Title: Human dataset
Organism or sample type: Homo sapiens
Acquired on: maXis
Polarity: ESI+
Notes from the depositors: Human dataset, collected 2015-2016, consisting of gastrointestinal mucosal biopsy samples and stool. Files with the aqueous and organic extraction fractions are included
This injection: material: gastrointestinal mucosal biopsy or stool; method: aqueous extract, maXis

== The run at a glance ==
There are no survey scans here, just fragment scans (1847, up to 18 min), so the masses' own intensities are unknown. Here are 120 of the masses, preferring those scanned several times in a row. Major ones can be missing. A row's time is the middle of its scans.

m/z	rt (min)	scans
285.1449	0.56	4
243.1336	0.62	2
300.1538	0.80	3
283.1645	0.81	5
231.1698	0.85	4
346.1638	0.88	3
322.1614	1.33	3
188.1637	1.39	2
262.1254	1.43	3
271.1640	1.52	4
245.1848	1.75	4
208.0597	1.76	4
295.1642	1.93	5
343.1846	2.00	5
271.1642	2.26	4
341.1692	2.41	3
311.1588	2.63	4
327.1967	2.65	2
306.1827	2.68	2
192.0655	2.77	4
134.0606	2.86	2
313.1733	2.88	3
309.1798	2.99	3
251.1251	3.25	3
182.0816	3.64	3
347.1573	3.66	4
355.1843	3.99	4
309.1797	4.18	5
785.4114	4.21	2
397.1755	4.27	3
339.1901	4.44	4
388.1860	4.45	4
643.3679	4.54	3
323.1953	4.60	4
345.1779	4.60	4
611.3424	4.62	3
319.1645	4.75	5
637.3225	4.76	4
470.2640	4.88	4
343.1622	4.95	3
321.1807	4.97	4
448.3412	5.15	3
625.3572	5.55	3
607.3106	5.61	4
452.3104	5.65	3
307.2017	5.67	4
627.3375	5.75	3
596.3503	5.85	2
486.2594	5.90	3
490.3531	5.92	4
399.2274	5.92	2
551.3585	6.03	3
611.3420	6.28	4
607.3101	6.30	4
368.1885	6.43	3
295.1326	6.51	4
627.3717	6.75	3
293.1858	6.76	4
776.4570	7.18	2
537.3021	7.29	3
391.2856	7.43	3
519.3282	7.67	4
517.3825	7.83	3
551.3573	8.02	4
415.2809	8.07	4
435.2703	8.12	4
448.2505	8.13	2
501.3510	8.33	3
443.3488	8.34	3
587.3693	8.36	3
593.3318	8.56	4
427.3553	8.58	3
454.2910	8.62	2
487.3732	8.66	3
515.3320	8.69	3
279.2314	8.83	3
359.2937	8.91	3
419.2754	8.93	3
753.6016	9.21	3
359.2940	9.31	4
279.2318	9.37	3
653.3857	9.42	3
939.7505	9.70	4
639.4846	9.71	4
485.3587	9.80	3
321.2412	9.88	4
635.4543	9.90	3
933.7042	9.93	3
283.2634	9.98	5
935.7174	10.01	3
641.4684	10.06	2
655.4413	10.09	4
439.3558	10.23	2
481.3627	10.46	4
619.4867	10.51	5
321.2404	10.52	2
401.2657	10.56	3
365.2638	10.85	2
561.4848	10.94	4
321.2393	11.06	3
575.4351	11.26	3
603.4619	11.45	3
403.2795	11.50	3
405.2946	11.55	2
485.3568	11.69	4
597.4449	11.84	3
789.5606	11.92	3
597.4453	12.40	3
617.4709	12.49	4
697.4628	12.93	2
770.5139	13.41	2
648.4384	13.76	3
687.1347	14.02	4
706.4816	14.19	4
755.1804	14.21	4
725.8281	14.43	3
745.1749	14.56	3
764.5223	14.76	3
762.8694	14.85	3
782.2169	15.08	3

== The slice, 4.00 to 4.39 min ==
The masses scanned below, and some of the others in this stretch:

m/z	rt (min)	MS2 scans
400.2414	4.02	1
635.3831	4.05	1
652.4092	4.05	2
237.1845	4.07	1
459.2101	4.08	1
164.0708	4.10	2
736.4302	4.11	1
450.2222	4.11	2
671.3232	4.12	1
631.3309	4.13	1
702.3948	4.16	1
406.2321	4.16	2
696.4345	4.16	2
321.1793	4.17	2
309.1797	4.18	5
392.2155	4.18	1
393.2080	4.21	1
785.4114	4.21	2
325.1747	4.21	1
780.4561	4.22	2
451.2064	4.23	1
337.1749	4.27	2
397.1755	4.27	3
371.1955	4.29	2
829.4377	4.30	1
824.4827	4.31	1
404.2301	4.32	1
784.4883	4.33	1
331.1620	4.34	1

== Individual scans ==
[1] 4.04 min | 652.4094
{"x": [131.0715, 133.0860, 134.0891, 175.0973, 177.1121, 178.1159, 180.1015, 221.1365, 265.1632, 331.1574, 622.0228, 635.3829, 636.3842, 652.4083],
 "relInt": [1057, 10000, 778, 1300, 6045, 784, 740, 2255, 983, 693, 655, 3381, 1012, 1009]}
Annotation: Tentatively HO-PEG14-OH, OCCOCCOCCOCCOCCOCCOCCOCCOCCOCCOCCOCCOCCOCCO (C28H58O15, [M+NH4]+). (p = 0.50).
Chance of each structure for C28H58O15 [M+NH4]+:
HO-PEG14-OH, OCCOCCOCCOCCOCCOCCOCCOCCOCCOCCOCCOCCOCCOCCO, p=0.50
not listed, p=0.50
Peak formulas, by exact mass:
131.0715 = C6H11O3+
133.0860 = C6H13O3+
175.0973 = C8H15O4+
177.1121 = C8H17O4+
180.1015 = C10H14NO2+
265.1632 = C12H25O6+
635.3829 = C28H59O15+ (NH3 lost)
652.4083 = C28H62NO15+ (precursor)

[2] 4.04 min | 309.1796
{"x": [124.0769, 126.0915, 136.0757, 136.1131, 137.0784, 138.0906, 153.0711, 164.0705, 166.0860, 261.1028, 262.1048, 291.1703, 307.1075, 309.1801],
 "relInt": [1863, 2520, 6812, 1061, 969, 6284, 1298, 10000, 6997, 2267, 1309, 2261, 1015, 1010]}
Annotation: Ion formula probably C16H25N2O4+. A better scan would help confirm this. (p = 0.85).
Peak formulas, by exact mass:
124.0769 = C7H10NO+ (C9H15NO3 lost)
126.0915 = C7H12NO+ (C9H13NO3 lost)
136.0757 = C8H10NO+ (C8H15NO3 lost)
136.1131 = C9H14N+ (C7H11NO4 lost)
138.0906 = C8H12NO+ (C8H13NO3 lost)
153.0711 = C12H9+
164.0705 = C9H10NO2+ (C7H15NO2 lost)
166.0860 = C9H12NO2+ (C7H13NO2 lost)
291.1703 = C16H23N2O3+ (H2O lost)
309.1801 = C16H25N2O4+ (precursor)

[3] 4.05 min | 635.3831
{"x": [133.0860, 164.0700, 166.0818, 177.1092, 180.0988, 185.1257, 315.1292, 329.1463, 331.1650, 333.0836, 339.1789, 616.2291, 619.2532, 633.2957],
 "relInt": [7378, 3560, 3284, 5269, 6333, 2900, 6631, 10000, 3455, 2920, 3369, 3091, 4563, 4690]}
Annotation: Appears at about the same time as scan 1, and together they fit one molecule, C28H58O15, as [M+NH4]+ there and [M+H]+ here. The ion is then C28H59O15+.

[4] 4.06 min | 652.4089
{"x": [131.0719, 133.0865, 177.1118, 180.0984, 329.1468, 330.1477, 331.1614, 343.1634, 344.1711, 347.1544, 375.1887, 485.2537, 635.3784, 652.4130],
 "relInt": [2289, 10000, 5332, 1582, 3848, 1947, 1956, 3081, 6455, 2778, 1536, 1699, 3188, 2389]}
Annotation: Ion formula probably C28H62NO15+. (p = 0.75).
Peak formulas, by exact mass:
133.0865 = C6H13O3+
177.1118 = C8H17O4+
331.1614 = C12H27O10+
343.1634 = C16H25NO7+•
344.1711 = C16H26NO7+
347.1544 = C12H27O11+
375.1887 = C14H31O11+
652.4130 = C28H62NO15+ (precursor)

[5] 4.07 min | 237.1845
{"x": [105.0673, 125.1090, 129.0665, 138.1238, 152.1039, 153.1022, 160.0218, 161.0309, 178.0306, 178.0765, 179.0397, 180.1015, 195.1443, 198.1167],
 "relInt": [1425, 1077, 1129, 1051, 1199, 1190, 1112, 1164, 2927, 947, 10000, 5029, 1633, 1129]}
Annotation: Ion formula probably C15H25O2+. Some main peaks are unassigned, so the spectrum may be mixed.

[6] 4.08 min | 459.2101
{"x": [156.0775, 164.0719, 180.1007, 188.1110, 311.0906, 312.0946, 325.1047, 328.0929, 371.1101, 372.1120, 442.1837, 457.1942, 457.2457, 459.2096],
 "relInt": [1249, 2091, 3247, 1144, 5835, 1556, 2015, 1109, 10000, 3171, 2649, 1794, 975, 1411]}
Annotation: Precursor loses NH3 to 442.1837.

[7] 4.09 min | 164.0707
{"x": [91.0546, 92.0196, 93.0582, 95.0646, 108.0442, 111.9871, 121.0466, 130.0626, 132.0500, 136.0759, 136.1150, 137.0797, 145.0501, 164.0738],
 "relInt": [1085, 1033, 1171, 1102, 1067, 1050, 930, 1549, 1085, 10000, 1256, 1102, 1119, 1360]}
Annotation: Likely formula C9H9NO2 ([M+H]+, ion C9H10NO2+). (p = 0.87).
Chance of each structure for C9H9NO2 [M+H]+:
1-methyl-6,7-dihydroindole-2,3-dione, CN1C(=O)C(=O)C2=C1CCC=C2, p=0.10
1-methyl-4,5-dihydroindole-2,3-dione, CN1C(=O)C(=O)C2=C1C=CCC2, p=0.09
not listed, p=0.81
Peak formulas, by exact mass:
91.0546 = C7H7+ (C2H3NO2 lost)
93.0582 = C6H7N+•
108.0442 = C6H6NO+ (C3H4O lost)
136.0759 = C8H10NO+ (CO lost)

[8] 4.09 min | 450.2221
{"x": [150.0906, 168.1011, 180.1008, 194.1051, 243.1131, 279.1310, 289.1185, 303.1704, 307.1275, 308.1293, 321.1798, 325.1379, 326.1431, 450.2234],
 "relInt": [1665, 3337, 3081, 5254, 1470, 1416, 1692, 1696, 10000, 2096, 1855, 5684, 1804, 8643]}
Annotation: Formula candidates: C22H32N3O7+ 0.77. If right, neutral C22H31N3O7, [M+H]+. Assuming C22H32N3O7+: peaks explained: 325.1379 C15H21N2O6+, 321.1798 C17H25N2O4+, 307.1275 C15H19N2O5+, 303.1704 C17H23N2O3+, 289.1185 C15H17N2O4+, 243.1131 C14H15N2O2+, 180.1008 C10H14NO2+, 168.1011 C9H14NO2+, 150.0906 C9H12NO+. Precursor loses C5H7NO3 to 321.1798.

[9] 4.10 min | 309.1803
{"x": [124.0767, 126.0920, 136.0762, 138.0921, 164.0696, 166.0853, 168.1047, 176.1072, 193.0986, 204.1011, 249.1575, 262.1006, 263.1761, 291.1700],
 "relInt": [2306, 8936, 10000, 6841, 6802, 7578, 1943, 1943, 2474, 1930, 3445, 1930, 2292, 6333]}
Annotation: Ion formula C16H25N2O4+; adduct and structure open. (p = 0.98).
Peak formulas, by exact mass:
124.0767 = C7H10NO+ (C9H15NO3 lost)
126.0920 = C7H12NO+ (C9H13NO3 lost)
136.0762 = C8H10NO+ (C8H15NO3 lost)
138.0921 = C8H12NO+ (C8H13NO3 lost)
164.0696 = C9H10NO2+ (C7H15NO2 lost)
166.0853 = C9H12NO2+ (C7H13NO2 lost)
176.1072 = C11H14NO+ (C5H11NO3 lost)
193.0986 = C10H13N2O2+ (C6H12O2 lost)
204.1011 = C12H14NO2+ (C4H11NO2 lost)
263.1761 = C15H23N2O2+ (CH2O2 lost)
291.1700 = C16H23N2O3+ (H2O lost)

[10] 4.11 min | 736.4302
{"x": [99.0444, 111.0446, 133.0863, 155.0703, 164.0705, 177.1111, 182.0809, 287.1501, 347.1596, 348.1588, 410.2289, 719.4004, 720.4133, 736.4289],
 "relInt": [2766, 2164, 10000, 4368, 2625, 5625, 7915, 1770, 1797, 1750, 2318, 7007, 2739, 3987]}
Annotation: Ion formula C32H66NO17+; adduct and structure open. (p = 0.92).
Peak formulas, by exact mass:
99.0444 = C5H7O2+
111.0446 = C6H7O2+
133.0863 = C6H13O3+
155.0703 = C8H11O3+
164.0705 = C9H10NO2+
177.1111 = C8H17O4+
182.0809 = C9H12NO3+
287.1501 = C14H23O6+
347.1596 = C15H25NO8+•
348.1588 = C22H22NO3+
736.4289 = C32H66NO17+ (precursor)

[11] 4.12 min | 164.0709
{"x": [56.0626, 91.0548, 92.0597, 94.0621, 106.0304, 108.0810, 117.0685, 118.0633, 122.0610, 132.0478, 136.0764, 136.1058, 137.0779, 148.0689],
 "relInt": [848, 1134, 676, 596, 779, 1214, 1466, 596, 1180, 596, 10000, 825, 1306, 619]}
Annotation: Likely formula C9H9NO2 ([M+H]+, ion C9H10NO2+). (p = 0.87).
Peak formulas, by exact mass:
91.0548 = C7H7+ (C2H3NO2 lost)
108.0810 = C7H10N+ (C2O2 lost)
122.0610 = C7H8NO+ (C2H2O lost)
136.0764 = C8H10NO+ (CO lost)

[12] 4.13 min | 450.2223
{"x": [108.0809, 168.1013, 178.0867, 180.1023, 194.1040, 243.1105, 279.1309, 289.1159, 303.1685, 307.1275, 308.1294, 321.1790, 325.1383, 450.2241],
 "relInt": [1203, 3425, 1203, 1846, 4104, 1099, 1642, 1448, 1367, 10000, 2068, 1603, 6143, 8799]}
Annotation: Formula candidates: C22H32N3O7+ 0.56. If right, neutral C22H31N3O7, [M+H]+. Assuming C22H32N3O7+: peaks explained: 325.1383 C15H21N2O6+, 307.1275 C15H19N2O5+, 180.1023 C10H14NO2+, 178.0867 C10H12NO2+, 168.1013 C9H14NO2+, 108.0809 C7H10N+. Precursor loses C5H7NO3 to 321.1790.

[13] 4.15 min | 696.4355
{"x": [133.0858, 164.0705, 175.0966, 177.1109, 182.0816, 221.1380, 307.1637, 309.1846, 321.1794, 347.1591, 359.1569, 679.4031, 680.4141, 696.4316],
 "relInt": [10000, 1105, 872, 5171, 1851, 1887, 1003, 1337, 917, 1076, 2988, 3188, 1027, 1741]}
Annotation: C30H62O16, seen as [M+NH4]+; assigned to HO-PEG15-OH, OCCOCCOCCOCCOCCOCCOCCOCCOCCOCCOCCOCCOCCOCCOCCO. (p = 0.93).
Chance of each structure for C30H62O16 [M+NH4]+:
HO-PEG15-OH, OCCOCCOCCOCCOCCOCCOCCOCCOCCOCCOCCOCCOCCOCCOCCO, p=0.93
not listed, p=0.07
Peak formulas, by exact mass:
133.0858 = C6H13O3+ from *CCOCCOCCO
164.0705 = C9H10NO2+
175.0966 = C8H15O4+
177.1109 = C8H17O4+ from *CCOCCOCCOCCO
182.0816 = C9H12NO3+
221.1380 = C10H21O5+ from *CCOCCOCCOCCOCCO
309.1846 = C21H25O2+
347.1591 = C15H25NO8+•
359.1569 = C13H27O11+
696.4316 = C30H66NO16+ (precursor)

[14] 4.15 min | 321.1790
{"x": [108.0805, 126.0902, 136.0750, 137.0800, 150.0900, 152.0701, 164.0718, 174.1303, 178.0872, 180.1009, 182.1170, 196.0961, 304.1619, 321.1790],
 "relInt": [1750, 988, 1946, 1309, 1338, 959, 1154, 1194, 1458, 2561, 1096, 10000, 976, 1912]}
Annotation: Likely formula C17H24N2O4 ([M+H]+, ion C17H25N2O4+). A better scan would help confirm this. (p = 0.75).
Peak formulas, by exact mass:
108.0805 = C7H10N+
126.0902 = C7H12NO+ (C10H13NO3 lost)
136.0750 = C8H10NO+ (C9H15NO3 lost)
137.0800 = C5H13O4+ (C12H12N2 lost)
152.0701 = C8H10NO2+ (C9H15NO2 lost)
164.0718 = C9H10NO2+ (C8H15NO2 lost)
178.0872 = C10H12NO2+ (C7H13NO2 lost)
180.1009 = C10H14NO2+ (C7H11NO2 lost)
182.1170 = C10H16NO2+ (C7H9NO2 lost)
196.0961 = C10H14NO3+ (C7H11NO lost)
321.1790 = C17H25N2O4+ (precursor)

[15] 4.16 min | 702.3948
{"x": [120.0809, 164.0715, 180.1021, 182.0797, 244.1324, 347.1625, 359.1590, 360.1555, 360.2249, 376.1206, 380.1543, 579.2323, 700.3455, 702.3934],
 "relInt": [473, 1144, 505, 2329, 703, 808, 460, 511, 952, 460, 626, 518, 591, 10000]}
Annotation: Fragments with one fitting formula: 120.0809 C8H10N+.

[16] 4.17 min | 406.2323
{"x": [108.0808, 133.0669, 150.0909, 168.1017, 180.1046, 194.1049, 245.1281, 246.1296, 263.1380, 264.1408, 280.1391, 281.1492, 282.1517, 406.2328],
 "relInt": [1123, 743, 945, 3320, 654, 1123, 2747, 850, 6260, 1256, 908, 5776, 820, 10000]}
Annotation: Fragments with one fitting formula: 108.0808 C7H10N+.

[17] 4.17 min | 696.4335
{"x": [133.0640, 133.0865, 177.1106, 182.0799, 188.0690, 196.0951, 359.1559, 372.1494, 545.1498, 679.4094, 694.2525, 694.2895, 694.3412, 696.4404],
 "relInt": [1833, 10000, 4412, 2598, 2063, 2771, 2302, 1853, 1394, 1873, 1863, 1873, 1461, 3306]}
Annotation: Ion formula probably C30H66NO16+. (p = 0.75).
Peak formulas, by exact mass:
133.0640 = C9H9O+
133.0865 = C6H13O3+
182.0799 = C9H12NO3+
359.1559 = C13H27O11+
372.1494 = C13H26NO11+
679.4094 = C30H63O16+ (NH3 lost)
696.4404 = C30H66NO16+ (precursor)

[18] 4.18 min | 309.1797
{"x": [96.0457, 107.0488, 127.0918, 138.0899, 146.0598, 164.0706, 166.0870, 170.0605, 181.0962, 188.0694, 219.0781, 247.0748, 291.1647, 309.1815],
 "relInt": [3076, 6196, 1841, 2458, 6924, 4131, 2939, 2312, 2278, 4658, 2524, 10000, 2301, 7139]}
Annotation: Ion formula probably C16H25N2O4+.

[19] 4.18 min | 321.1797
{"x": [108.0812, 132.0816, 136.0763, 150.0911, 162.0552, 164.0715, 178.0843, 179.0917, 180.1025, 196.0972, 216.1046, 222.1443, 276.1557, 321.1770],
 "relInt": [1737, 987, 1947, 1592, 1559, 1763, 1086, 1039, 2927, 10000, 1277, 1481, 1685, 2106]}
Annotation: Likely formula C17H24N2O4 ([M+H]+, ion C17H25N2O4+). A better scan would help confirm this. (p = 0.78).
Peak formulas, by exact mass:
108.0812 = C7H10N+
132.0816 = C9H10N+ (C8H15NO4 lost)
136.0763 = C8H10NO+ (C9H15NO3 lost)
150.0911 = C9H12NO+ (C8H13NO3 lost)
162.0552 = C9H8NO2+ (C8H17NO2 lost)
164.0715 = C9H10NO2+ (C8H15NO2 lost)
180.1025 = C10H14NO2+ (C7H11NO2 lost)
196.0972 = C10H14NO3+ (C7H11NO lost)

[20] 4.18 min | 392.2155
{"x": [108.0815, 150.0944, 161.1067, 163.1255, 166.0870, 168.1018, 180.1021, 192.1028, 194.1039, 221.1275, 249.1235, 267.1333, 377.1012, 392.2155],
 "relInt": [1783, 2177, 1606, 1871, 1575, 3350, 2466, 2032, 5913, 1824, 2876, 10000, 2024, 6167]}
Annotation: Fragments with one fitting formula: 108.0815 C7H10N+.

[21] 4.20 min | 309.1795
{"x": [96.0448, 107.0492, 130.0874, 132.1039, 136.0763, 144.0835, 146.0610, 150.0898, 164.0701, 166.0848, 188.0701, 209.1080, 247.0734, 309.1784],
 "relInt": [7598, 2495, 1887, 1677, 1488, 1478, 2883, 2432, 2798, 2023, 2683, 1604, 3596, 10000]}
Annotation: Ion formula probably C16H25N2O4+. A better scan would help confirm this.

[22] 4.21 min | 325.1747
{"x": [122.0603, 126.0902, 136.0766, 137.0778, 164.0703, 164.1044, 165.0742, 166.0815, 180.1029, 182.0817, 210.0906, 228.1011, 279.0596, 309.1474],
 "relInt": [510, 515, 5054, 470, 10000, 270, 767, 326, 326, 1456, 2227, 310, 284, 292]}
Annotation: Likely formula C16H24N2O5 ([M+H]+, ion C16H25N2O5+). A better scan would help confirm this. (p = 0.76).
Peak formulas, by exact mass:
122.0603 = C7H8NO+
126.0902 = C7H12NO+ (C9H13NO4 lost)
136.0766 = C8H10NO+ (C8H15NO4 lost)
164.0703 = C9H10NO2+ (C7H15NO3 lost)
182.0817 = C9H12NO3+ (C7H13NO2 lost)
210.0906 = C14H12NO+

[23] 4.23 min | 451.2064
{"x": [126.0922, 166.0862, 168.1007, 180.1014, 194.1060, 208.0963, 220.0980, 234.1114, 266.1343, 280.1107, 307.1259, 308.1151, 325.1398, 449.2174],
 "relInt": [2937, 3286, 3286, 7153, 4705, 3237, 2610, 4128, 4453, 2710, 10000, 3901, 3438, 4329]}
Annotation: Formula candidates: C22H31N2O8+ 0.25. Fragments with one fitting formula: 126.0922 C7H12NO+.

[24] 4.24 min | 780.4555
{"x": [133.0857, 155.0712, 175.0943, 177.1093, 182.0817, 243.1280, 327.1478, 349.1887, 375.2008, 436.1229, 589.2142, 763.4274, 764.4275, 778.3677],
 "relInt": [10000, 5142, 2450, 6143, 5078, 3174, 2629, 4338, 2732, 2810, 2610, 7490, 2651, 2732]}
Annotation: Precursor loses NH3 to 763.4274.

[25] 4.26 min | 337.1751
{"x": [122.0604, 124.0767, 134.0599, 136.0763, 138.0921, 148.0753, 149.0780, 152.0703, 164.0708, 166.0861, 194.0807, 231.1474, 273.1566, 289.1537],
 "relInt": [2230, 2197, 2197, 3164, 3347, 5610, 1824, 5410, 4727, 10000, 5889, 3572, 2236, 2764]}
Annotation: Likely formula C17H24N2O5 ([M+H]+, ion C17H25N2O5+). (p = 0.76).
Peak formulas, by exact mass:
122.0604 = C7H8NO+
124.0767 = C7H10NO+
134.0599 = C8H8NO+
136.0763 = C8H10NO+
138.0921 = C8H12NO+ (C9H13NO4 lost)
148.0753 = C9H10NO+ (C8H15NO4 lost)
152.0703 = C8H10NO2+ (C9H15NO3 lost)
164.0708 = C9H10NO2+ (C8H15NO3 lost)
166.0861 = C9H12NO2+ (C8H13NO3 lost)
194.0807 = C10H12NO3+ (C7H13NO2 lost)
289.1537 = C16H21N2O3+ (CH4O2 lost)

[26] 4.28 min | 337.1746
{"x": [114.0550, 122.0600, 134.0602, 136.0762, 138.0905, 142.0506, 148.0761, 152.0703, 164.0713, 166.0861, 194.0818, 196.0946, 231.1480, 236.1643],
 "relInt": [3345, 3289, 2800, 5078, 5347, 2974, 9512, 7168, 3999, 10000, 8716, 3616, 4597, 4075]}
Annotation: Ion formula probably C17H25N2O5+. (p = 0.81).
Peak formulas, by exact mass:
114.0550 = C5H8NO2+
122.0600 = C7H8NO+
134.0602 = C8H8NO+
136.0762 = C8H10NO+
138.0905 = C8H12NO+ (C9H13NO4 lost)
142.0506 = C6H8NO3+ (C11H17NO2 lost)
148.0761 = C9H10NO+ (C8H15NO4 lost)
152.0703 = C8H10NO2+ (C9H15NO3 lost)
164.0713 = C9H10NO2+ (C8H15NO3 lost)
166.0861 = C9H12NO2+ (C8H13NO3 lost)
194.0818 = C10H12NO3+ (C7H13NO2 lost)
231.1480 = C14H19N2O+ (C3H6O4 lost)
236.1643 = C14H22NO2+ (C3H3NO3 lost)

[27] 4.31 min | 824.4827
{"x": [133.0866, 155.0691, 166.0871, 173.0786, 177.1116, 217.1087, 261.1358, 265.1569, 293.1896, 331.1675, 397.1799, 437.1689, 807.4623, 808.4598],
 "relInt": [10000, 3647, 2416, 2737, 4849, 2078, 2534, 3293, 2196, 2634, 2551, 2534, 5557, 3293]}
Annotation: Precursor loses NH3 to 807.4623. Fragments with one fitting formula: 133.0866 C6H13O3+.

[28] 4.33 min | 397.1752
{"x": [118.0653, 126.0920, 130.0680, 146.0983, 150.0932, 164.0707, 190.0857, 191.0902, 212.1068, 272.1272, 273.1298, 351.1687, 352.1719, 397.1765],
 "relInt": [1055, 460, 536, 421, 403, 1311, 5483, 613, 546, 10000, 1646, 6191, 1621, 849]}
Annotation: [M+H]+ of C22H24N2O5; probably Benazeprilat, O=C(O)CN1C(=O)C(NC(CCc2ccccc2)C(=O)O)CCc2ccccc21 or a near isomer. (p = 0.83). Class: Carboxylic acids and derivatives.
Peak formulas, by exact mass:
118.0653 = C8H8N+
126.0920 = C7H12NO+
164.0707 = C9H10NO2+
190.0857 = C11H12NO2+
212.1068 = C14H14NO+ (C8H11NO4 lost)
272.1272 = C16H18NO3+ (C6H7NO2 lost)
351.1687 = C21H23N2O3+ (CH2O2 lost)
397.1765 = C22H25N2O5+ (precursor)

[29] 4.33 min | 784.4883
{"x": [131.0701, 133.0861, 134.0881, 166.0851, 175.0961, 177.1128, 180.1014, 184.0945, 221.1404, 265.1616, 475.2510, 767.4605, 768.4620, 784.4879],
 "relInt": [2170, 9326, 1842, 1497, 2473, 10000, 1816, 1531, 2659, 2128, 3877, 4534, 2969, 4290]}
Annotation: Ion formula probably C34H74NO18+. (p = 0.75).
Peak formulas, by exact mass:
131.0701 = C6H11O3+
133.0861 = C6H13O3+
166.0851 = C9H12NO2+
175.0961 = C8H15O4+
177.1128 = C8H17O4+
180.1014 = C10H14NO2+
221.1404 = C13H19NO2+•
767.4605 = C34H71O18+ (NH3 lost)
768.4620 = C33H70NO18+ (CH4 lost)
784.4879 = C34H74NO18+ (precursor)

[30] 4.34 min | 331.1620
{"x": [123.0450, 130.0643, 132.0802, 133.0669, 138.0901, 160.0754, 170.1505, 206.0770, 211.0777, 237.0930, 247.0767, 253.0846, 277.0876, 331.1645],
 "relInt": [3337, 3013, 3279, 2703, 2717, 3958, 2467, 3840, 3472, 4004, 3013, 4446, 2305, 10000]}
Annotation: Ion formula C16H24N2NaO4+; adduct and structure open. Another ion of the same compound would help confirm this.

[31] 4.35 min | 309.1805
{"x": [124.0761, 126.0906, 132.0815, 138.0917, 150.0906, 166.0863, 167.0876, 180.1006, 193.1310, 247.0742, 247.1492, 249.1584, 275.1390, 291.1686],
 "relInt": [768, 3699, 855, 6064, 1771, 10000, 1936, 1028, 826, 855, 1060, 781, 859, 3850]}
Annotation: Ion formula C16H25N2O4+; adduct and structure open. A better scan would help confirm this. (p = 0.96).
Peak formulas, by exact mass:
124.0761 = C7H10NO+ (C9H15NO3 lost)
126.0906 = C7H12NO+ (C9H13NO3 lost)
132.0815 = C9H10N+ (C7H15NO4 lost)
138.0917 = C8H12NO+ (C8H13NO3 lost)
150.0906 = C9H12NO+ (C7H13NO3 lost)
166.0863 = C9H12NO2+ (C7H13NO2 lost)
180.1006 = C10H14NO2+ (C6H11NO2 lost)
249.1584 = C14H21N2O2+ (C2H4O2 lost)
275.1390 = C15H19N2O3+
291.1686 = C16H23N2O3+ (H2O lost)

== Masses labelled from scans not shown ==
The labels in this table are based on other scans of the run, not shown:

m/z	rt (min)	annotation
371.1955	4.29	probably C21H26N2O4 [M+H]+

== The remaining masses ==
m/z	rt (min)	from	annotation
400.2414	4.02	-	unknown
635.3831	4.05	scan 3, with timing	probably [M+H]+ of the molecule that gives 652.4092 (tentatively HO-PEG14-OH), usually a lab contaminant
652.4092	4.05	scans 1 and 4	tentatively HO-PEG14-OH, C28H58O15 [M+NH4]+, usually a lab contaminant
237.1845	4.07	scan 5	tentatively C15H25O2+ (the spectrum may be mixed)
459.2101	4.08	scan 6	unknown
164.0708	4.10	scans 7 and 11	probably C9H9NO2 [M+H]+
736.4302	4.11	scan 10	C32H66NO17+, in a PEG-type series, so probably a contaminant
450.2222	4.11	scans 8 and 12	unknown
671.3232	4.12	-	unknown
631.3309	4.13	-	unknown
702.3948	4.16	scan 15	unknown
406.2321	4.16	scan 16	unknown
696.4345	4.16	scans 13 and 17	HO-PEG15-OH, C30H62O16 [M+NH4]+, usually a lab contaminant
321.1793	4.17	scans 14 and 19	probably C17H24N2O4 [M+H]+
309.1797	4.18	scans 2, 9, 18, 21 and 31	tentatively C16H25N2O4+
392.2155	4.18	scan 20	unknown
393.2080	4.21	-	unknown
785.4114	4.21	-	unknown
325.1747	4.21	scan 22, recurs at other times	probably C16H24N2O5 [M+H]+ (perhaps background, or a peak's tail)
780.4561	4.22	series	likely an ethoxylated polymer, in a series 44.026 Da apart in neutral mass
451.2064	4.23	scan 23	unknown
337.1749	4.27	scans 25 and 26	probably C17H24N2O5 [M+H]+
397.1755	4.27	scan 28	likely Benazeprilat or an isomer, C22H24N2O5 [M+H]+
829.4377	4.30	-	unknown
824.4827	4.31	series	likely an ethoxylated polymer, in a series 44.026 Da apart in neutral mass
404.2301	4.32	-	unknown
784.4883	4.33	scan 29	tentatively C34H74NO18+
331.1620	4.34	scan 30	probably C16H24N2NaO4+

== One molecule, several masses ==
- At 4.05 min, 2 masses probably come from one molecule, tentatively HO-PEG14-OH (C28H58O15), usually a lab contaminant: 652.4092 [M+NH4]+ and 635.3831 [M+H]+.